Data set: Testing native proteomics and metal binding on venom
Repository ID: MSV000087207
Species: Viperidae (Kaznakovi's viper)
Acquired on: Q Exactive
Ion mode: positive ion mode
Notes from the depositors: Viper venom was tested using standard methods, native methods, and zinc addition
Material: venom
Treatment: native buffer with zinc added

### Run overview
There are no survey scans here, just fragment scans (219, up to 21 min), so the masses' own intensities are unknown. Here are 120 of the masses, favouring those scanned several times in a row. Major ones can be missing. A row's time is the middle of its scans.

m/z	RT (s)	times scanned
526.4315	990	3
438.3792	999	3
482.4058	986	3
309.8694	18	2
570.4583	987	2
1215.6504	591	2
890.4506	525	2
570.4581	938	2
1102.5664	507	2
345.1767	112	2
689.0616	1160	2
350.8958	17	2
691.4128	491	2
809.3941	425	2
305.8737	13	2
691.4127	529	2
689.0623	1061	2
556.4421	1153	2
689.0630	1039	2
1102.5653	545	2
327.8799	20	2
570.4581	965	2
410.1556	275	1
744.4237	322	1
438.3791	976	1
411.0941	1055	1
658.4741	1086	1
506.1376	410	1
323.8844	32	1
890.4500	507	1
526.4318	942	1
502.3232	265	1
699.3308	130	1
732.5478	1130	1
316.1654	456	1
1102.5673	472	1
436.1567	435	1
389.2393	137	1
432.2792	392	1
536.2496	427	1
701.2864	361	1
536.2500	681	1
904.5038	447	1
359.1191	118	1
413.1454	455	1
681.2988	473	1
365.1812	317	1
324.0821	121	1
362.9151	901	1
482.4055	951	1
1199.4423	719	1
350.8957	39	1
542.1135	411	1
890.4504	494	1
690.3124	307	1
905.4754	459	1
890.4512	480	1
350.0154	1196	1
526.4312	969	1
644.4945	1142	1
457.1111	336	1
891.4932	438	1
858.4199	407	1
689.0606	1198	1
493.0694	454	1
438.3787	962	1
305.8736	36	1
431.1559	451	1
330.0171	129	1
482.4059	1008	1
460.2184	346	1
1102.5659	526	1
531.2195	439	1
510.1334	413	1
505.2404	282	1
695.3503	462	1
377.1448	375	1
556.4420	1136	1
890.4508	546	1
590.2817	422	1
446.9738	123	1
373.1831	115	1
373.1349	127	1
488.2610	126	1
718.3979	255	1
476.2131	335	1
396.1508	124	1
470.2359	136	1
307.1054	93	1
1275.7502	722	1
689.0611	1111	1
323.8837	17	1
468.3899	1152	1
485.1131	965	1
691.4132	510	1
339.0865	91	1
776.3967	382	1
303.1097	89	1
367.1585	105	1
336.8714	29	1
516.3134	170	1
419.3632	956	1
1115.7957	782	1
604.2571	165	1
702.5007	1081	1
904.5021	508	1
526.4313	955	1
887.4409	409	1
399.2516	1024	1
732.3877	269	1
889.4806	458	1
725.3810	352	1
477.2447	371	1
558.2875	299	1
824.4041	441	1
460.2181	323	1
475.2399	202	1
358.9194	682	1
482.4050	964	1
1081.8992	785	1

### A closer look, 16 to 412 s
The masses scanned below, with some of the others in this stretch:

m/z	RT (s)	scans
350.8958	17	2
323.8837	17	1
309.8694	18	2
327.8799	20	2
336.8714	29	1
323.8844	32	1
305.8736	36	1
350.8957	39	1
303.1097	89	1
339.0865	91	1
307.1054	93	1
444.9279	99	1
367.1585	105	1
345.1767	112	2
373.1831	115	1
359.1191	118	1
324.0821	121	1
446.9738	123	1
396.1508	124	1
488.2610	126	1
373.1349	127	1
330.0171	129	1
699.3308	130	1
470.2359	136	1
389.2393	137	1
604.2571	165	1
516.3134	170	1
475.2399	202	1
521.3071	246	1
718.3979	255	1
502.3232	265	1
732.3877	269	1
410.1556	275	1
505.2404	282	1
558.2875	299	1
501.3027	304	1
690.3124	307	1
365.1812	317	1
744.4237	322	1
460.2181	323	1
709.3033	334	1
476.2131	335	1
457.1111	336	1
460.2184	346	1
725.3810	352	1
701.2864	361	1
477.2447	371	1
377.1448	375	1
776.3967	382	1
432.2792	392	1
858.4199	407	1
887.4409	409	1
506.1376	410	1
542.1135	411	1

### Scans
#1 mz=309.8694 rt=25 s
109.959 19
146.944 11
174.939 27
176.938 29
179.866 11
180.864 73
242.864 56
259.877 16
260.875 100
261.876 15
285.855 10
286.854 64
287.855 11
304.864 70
Likely inorganic or metal-containing ion. (p = 0.80)

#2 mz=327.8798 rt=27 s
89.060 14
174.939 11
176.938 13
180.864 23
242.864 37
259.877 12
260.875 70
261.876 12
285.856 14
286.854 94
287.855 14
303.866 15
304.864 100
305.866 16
Likely inorganic or metal-containing ion. (p = 0.80)

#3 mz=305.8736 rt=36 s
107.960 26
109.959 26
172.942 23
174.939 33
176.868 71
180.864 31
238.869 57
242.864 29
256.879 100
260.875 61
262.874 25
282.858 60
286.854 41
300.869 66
Likely inorganic or metal-containing ion. (p = 0.80)

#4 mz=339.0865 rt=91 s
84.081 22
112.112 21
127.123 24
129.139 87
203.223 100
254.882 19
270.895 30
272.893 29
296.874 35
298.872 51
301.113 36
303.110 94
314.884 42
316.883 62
Neutral losses: HCl to 303.110. By mass alone: 129.139 C7H17N2+, 127.123 C7H15N2+, 112.112 C7H14N+, 84.081 C5H10N+. Often a marker: 84.081 (lysine or pipecolate immonium); isomers are possible.

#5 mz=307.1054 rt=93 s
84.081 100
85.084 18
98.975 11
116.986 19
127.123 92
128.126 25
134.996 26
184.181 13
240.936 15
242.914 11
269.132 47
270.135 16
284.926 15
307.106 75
By mass alone: 127.123 C7H15N2+, 84.081 C5H10N+. Often a marker: 84.081 (lysine or pipecolate immonium); isomers are possible.

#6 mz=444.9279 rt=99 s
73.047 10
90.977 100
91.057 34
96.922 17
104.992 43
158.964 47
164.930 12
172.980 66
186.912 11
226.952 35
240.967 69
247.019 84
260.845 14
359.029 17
No annotation.

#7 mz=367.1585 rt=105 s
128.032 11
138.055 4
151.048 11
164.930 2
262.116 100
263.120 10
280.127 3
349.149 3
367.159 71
C14H24N4NaO6+; most likely C14H24N4O6 as [M+Na]+. No structure assigned. (p = 0.94).
Candidates for C14H24N4O6 [M+Na]+, with the chance of each: NCCCCC(NC(=O)C1CCC(=O)N1)C(=O)NC(CO)C(=O)O 44% | none of these 56%
Peak formulas, by exact mass: 128.032 C3H7NNaO3+ | 367.159 C14H24N4NaO6+ precursor

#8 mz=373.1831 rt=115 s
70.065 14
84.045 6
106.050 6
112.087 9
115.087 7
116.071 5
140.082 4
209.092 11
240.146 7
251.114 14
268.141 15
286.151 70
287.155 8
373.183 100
C14H25N6O6+; most likely C14H24N6O6 as [M+H]+. No structure assigned. (p = 0.98).
Peak formulas, by exact mass: 70.065 C4H8N+ | 84.045 C4H6NO+ | 106.050 C3H8NO3+ | 112.087 C5H10N3+ | 115.087 C5H11N2O+ | 116.071 C5H10NO2+ | 140.082 C6H10N3O+ | 209.092 C10H13N2O3+ | 251.114 C11H15N4O3+ | 268.141 C11H18N5O3+ | 286.151 C11H20N5O4+ | 373.183 C14H25N6O6+ precursor

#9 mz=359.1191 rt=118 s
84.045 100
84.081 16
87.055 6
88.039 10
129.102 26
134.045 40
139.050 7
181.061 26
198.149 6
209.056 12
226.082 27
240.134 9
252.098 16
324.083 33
C13H19N4O8+; most likely C13H18N4O8 as [M+H]+. No structure assigned. (p = 0.99). Class: Peptidomimetics.
Candidates for C13H18N4O8 [M+H]+, with the chance of each: NC(=O)CC(NC(=O)C1CCC(=O)N1)C(=O)NC(CC(=O)O)C(=O)O (in silico) 21% | none of these 79%
Peak formulas, by exact mass: 84.045 C4H6NO+ | 84.081 C5H10N+ | 87.055 C3H7N2O+ | 88.039 C3H6NO2+ | 129.102 C6H13N2O+ | 134.045 C4H8NO4+ | 139.050 C6H7N2O2+ | 181.061 C8H9N2O3+ | 209.056 C9H9N2O4+ | 226.082 C9H12N3O4+ | 240.134 C11H18N3O3+ | 252.098 C11H14N3O4+ | 324.083 C13H14N3O7+

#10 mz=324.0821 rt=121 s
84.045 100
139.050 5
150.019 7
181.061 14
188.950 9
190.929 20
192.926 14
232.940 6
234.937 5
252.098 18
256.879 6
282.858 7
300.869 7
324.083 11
Candidate ion formulas, none certain: C13H14N3O7+, score 0.26.

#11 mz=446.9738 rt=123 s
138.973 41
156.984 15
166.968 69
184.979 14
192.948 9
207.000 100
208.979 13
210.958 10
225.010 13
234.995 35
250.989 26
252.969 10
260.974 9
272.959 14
Likely inorganic or metal-containing ion. (p = 0.80)

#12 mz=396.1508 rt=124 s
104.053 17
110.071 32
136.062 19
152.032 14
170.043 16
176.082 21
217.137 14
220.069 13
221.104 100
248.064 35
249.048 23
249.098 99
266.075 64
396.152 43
C16H22N5O7+; most likely C16H21N5O7 as [M+H]+. No structure assigned. (p = 0.84). Class: Polypeptides.
Peak formulas, by exact mass: 110.071 C5H8N3+ | 176.082 C9H10N3O+ | 396.152 C16H22N5O7+ precursor

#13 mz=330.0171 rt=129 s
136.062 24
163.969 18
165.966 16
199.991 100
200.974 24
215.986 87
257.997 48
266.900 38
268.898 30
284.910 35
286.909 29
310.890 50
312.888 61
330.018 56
Neutral losses: C5H7NO3 to 200.974.

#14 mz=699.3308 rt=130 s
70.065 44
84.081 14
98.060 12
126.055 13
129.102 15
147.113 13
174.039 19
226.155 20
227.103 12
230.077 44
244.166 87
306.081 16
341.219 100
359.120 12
By mass alone: 84.081 C5H10N+, 70.065 C4H8N+. Often a marker: 70.065 (proline immonium); isomers are possible.

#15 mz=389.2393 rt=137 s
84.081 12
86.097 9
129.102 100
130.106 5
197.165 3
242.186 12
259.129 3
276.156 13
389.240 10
Level 4: C17H32N4O6 | [M+H]+.
Peak formulas, by exact mass: 84.081 C5H10N+ | 86.097 C5H12N+ | 129.102 C6H13N2O+ | 242.186 C12H24N3O2+ | 276.156 C11H22N3O5+ | 389.240 C17H33N4O6+ precursor

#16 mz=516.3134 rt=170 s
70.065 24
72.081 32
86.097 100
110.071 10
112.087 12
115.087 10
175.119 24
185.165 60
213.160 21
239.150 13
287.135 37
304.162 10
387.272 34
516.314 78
Neutral losses: C5H7NO3 to 387.272. By mass alone: 115.087 C5H11N2O+, 86.097 C5H12N+, 72.081 C4H10N+, 70.065 C4H8N+. Often a marker: 86.097 (leucine or isoleucine immonium), 70.065 (proline immonium); isomers are possible.

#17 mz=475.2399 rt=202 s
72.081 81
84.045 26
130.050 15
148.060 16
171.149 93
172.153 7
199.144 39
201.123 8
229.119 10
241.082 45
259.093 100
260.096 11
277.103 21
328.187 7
C20H35N4O9+; most likely C20H34N4O9 as [M+H]+. No structure assigned. (p = 1.00). Class: Polypeptides.
Candidates for C20H34N4O9 [M+H]+, with the chance of each: CC(C)C(N)C(=O)NC(C(=O)NC(CCC(=O)O)C(=O)NC(CCC(=O)O)C(=O)O)C(C)C (in silico) 20% | none of these 80%
Peak formulas, by exact mass: 72.081 C4H10N+ | 84.045 C4H6NO+ | 130.050 C5H8NO3+ | 148.060 C5H10NO4+ | 171.149 C9H19N2O+ | 199.144 C10H19N2O2+ | 201.123 C9H17N2O3+ | 229.119 C10H17N2O4+ | 241.082 C10H13N2O5+ | 259.093 C10H15N2O6+ | 277.103 C10H17N2O7+ | 328.187 C15H26N3O5+

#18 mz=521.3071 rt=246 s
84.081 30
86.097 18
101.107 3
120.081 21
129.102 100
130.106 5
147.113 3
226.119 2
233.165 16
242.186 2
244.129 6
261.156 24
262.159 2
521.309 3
Ion formula C25H41N6O6+; adduct and structure open. (p = 0.99). Class: Polypeptides.
Peak formulas, by exact mass: 84.081 C5H10N+ | 86.097 C5H12N+ | 120.081 C8H10N+ | 129.102 C6H13N2O+ | 233.165 C14H21N2O+ | 244.129 C10H18N3O4+ | 261.156 C10H21N4O4+ | 521.309 C25H41N6O6+ precursor

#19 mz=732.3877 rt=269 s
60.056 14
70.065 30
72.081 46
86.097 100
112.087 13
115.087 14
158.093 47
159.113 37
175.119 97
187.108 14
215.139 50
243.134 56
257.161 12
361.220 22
By mass alone: 115.087 C5H11N2O+, 86.097 C5H12N+, 72.081 C4H10N+, 70.065 C4H8N+. Often a marker: 86.097 (leucine or isoleucine immonium), 70.065 (proline immonium); isomers are possible.

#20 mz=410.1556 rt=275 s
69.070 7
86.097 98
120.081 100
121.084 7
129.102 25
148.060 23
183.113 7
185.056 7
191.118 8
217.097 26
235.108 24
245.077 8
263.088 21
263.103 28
[M+H]+ of C18H23N3O8; probably Phe-Asp-Glu, NC(Cc1ccccc1)C(=O)NC(CC(=O)O)C(=O)NC(CCC(=O)O)C(=O)O or a near isomer. (p = 0.72). Class: Polypeptides.
Peak formulas, by exact mass: 69.070 C5H9+ | 86.097 C5H12N+ | 120.081 C8H10N+ | 129.102 C6H13N2O+ | 148.060 C5H10NO4+ | 183.113 C9H15N2O2+ | 185.056 C7H9N2O4+ | 191.118 C11H15N2O+ | 217.097 C12H13N2O2+ | 235.108 C12H15N2O3+ | 245.077 C9H13N2O6+ | 263.088 C9H15N2O7+ | 263.103 C13H15N2O4+

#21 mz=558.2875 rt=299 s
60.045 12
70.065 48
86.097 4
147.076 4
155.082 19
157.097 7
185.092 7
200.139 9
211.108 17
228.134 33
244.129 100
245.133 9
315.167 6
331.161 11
By mass alone: 70.065 C4H8N+, 60.045 C2H6NO+. Often a marker: 70.065 (proline immonium); isomers are possible.

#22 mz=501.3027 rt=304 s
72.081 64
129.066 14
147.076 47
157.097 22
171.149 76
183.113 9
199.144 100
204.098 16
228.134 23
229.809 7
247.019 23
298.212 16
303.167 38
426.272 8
By mass alone: 72.081 C4H10N+.

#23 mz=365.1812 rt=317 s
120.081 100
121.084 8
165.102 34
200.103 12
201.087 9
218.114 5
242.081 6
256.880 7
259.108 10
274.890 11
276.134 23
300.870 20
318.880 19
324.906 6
Tentatively Phe-Gln-Ala, CC(NC(=O)C(CCC(N)=O)NC(=O)C(N)Cc1ccccc1)C(=O)O or a related isomer (C17H24N4O5, [M+H]+). (p = 0.64).
Peak formulas, by exact mass: 120.081 C8H10N+ | 165.102 C9H13N2O+ | 200.103 C8H14N3O3+ | 201.087 C8H13N2O4+ | 218.114 C8H16N3O4+ | 242.081 C14H12NO3+ | 259.108 C14H15N2O3+ | 276.134 C14H18N3O3+

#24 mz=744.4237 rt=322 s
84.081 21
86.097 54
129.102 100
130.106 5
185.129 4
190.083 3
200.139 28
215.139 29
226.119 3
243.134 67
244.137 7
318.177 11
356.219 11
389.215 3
By mass alone: 86.097 C5H12N+, 84.081 C5H10N+. Often a marker: 86.097 (leucine or isoleucine immonium), 84.081 (lysine or pipecolate immonium); isomers are possible.

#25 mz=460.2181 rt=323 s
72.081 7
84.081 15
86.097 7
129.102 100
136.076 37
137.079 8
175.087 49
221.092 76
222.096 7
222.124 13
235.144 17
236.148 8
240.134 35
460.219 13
C22H30N5O6+; most likely C22H29N5O6 as [M+H]+. No structure assigned. (p = 0.90). Class: Carboxylic acids and derivatives.
Candidates for C22H29N5O6 [M+H]+, with the chance of each: NCCCCC(NC(=O)C1CCC(=O)N1)C(=O)NC(Cc1c[nH]c2ccc(O)cc12)C(=O)O (in silico) 17% | NCCCCC(NC(=O)C1CCC(=O)N1)C(=O)NC(CC1C(=O)Nc2ccccc21)C(=O)O (in silico) 3% | none of these 80%
Peak formulas, by exact mass: 72.081 C4H10N+ | 84.081 C5H10N+ | 86.097 C5H12N+ | 129.102 C6H13N2O+ | 136.076 C8H10NO+ | 175.087 C10H11N2O+ | 221.092 C11H13N2O3+ | 222.124 C11H16N3O2+ | 235.144 C13H19N2O2+ | 240.134 C11H18N3O3+ | 460.219 C22H30N5O6+ precursor

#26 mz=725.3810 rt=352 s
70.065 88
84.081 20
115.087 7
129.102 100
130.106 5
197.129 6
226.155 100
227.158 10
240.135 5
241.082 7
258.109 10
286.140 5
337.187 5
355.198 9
By mass alone: 115.087 C5H11N2O+, 84.081 C5H10N+, 70.065 C4H8N+. Often a marker: 84.081 (lysine or pipecolate immonium), 70.065 (proline immonium); isomers are possible.

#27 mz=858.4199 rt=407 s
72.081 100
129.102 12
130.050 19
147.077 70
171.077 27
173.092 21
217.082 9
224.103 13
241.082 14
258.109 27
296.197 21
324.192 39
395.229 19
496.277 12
By mass alone: 72.081 C4H10N+.

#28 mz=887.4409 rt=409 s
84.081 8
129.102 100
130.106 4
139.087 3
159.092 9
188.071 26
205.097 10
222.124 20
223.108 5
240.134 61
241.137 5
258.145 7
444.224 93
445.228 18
Ion formula C44H59N10O10+; adduct and structure open. (p = 0.98). Class: Carboxylic acids and derivatives.
Peak formulas, by exact mass: 84.081 C5H10N+ | 129.102 C6H13N2O+ | 159.092 C10H11N2+ | 188.071 C11H10NO2+ | 205.097 C11H13N2O2+

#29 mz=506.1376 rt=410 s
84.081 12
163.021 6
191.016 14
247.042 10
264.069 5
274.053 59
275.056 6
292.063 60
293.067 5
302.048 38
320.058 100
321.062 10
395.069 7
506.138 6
Candidate ion formulas, none certain: C22H24N3O11+, score 0.26. By mass alone: 84.081 C5H10N+.

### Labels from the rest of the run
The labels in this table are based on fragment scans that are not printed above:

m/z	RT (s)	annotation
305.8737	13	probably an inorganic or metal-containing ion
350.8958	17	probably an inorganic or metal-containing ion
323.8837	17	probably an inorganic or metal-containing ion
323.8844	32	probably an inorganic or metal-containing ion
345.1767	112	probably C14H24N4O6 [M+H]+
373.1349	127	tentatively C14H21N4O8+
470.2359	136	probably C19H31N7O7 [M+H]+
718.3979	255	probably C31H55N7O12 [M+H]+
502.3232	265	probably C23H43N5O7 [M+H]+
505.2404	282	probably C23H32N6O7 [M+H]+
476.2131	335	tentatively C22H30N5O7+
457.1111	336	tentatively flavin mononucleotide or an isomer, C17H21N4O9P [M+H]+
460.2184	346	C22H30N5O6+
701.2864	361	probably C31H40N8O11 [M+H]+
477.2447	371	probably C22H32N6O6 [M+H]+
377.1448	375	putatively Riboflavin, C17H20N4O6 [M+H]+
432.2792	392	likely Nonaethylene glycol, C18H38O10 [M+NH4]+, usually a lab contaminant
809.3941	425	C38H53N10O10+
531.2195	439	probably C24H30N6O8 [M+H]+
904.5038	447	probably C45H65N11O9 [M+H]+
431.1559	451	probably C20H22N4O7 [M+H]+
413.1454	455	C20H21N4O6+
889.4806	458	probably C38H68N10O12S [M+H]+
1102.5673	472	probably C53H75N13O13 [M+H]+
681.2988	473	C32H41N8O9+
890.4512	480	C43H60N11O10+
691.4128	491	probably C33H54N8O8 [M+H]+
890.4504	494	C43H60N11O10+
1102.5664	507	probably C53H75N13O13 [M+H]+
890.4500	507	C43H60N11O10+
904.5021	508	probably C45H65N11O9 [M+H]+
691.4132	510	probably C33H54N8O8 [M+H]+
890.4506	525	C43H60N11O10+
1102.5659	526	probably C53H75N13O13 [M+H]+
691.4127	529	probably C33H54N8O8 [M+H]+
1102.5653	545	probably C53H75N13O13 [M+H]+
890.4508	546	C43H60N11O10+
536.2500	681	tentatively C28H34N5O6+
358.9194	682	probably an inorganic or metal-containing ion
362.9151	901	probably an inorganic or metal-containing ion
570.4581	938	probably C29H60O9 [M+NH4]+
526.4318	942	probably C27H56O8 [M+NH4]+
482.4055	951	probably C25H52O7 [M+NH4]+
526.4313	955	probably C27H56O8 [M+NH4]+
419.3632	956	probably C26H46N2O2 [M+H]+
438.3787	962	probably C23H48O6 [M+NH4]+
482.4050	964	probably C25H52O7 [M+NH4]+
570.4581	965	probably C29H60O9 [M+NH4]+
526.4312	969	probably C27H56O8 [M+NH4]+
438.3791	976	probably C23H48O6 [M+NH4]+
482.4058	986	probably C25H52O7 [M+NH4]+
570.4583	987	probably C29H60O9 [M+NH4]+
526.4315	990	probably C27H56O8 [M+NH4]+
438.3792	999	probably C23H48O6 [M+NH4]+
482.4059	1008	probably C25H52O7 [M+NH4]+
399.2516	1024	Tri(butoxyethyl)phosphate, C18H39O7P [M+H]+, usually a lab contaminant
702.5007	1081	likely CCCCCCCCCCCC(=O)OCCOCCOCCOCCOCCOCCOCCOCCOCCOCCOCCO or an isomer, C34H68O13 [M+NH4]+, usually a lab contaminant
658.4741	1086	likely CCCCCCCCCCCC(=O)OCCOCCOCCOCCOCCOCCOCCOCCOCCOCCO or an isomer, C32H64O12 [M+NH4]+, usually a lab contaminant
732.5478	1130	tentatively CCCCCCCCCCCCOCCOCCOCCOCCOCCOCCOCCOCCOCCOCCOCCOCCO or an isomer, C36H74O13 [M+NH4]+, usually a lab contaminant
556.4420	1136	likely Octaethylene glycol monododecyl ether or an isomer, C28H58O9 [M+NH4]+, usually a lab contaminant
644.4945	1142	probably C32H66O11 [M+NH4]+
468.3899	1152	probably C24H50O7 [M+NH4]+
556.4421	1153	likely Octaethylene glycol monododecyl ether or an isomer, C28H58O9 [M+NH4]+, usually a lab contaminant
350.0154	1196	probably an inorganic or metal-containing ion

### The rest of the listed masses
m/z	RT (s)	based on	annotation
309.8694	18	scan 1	probably an inorganic or metal-containing ion
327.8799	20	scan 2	probably an inorganic or metal-containing ion
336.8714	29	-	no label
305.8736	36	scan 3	probably an inorganic or metal-containing ion
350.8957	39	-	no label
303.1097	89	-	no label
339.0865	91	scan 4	no label
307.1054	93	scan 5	no label
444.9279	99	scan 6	no label
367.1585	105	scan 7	probably C14H24N4O6 [M+Na]+
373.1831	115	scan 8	probably C14H24N6O6 [M+H]+
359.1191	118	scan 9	probably C13H18N4O8 [M+H]+
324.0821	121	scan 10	no label
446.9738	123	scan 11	probably an inorganic or metal-containing ion
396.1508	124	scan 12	probably C16H21N5O7 [M+H]+
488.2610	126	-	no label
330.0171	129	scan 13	no label
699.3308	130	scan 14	no label
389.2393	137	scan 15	probably C17H32N4O6 [M+H]+
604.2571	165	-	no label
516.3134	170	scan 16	no label
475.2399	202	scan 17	probably C20H34N4O9 [M+H]+
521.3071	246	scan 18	C25H41N6O6+
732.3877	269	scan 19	no label
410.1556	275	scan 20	likely Phe-Asp-Glu or an isomer, C18H23N3O8 [M+H]+
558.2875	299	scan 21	no label
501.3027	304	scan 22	no label
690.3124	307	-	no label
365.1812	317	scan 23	tentatively Phe-Gln-Ala or an isomer, C17H24N4O5 [M+H]+
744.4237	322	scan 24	no label
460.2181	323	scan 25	probably C22H29N5O6 [M+H]+
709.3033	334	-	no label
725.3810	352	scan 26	no label
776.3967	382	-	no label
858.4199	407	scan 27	no label
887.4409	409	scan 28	C44H59N10O10+
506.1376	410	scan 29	no label
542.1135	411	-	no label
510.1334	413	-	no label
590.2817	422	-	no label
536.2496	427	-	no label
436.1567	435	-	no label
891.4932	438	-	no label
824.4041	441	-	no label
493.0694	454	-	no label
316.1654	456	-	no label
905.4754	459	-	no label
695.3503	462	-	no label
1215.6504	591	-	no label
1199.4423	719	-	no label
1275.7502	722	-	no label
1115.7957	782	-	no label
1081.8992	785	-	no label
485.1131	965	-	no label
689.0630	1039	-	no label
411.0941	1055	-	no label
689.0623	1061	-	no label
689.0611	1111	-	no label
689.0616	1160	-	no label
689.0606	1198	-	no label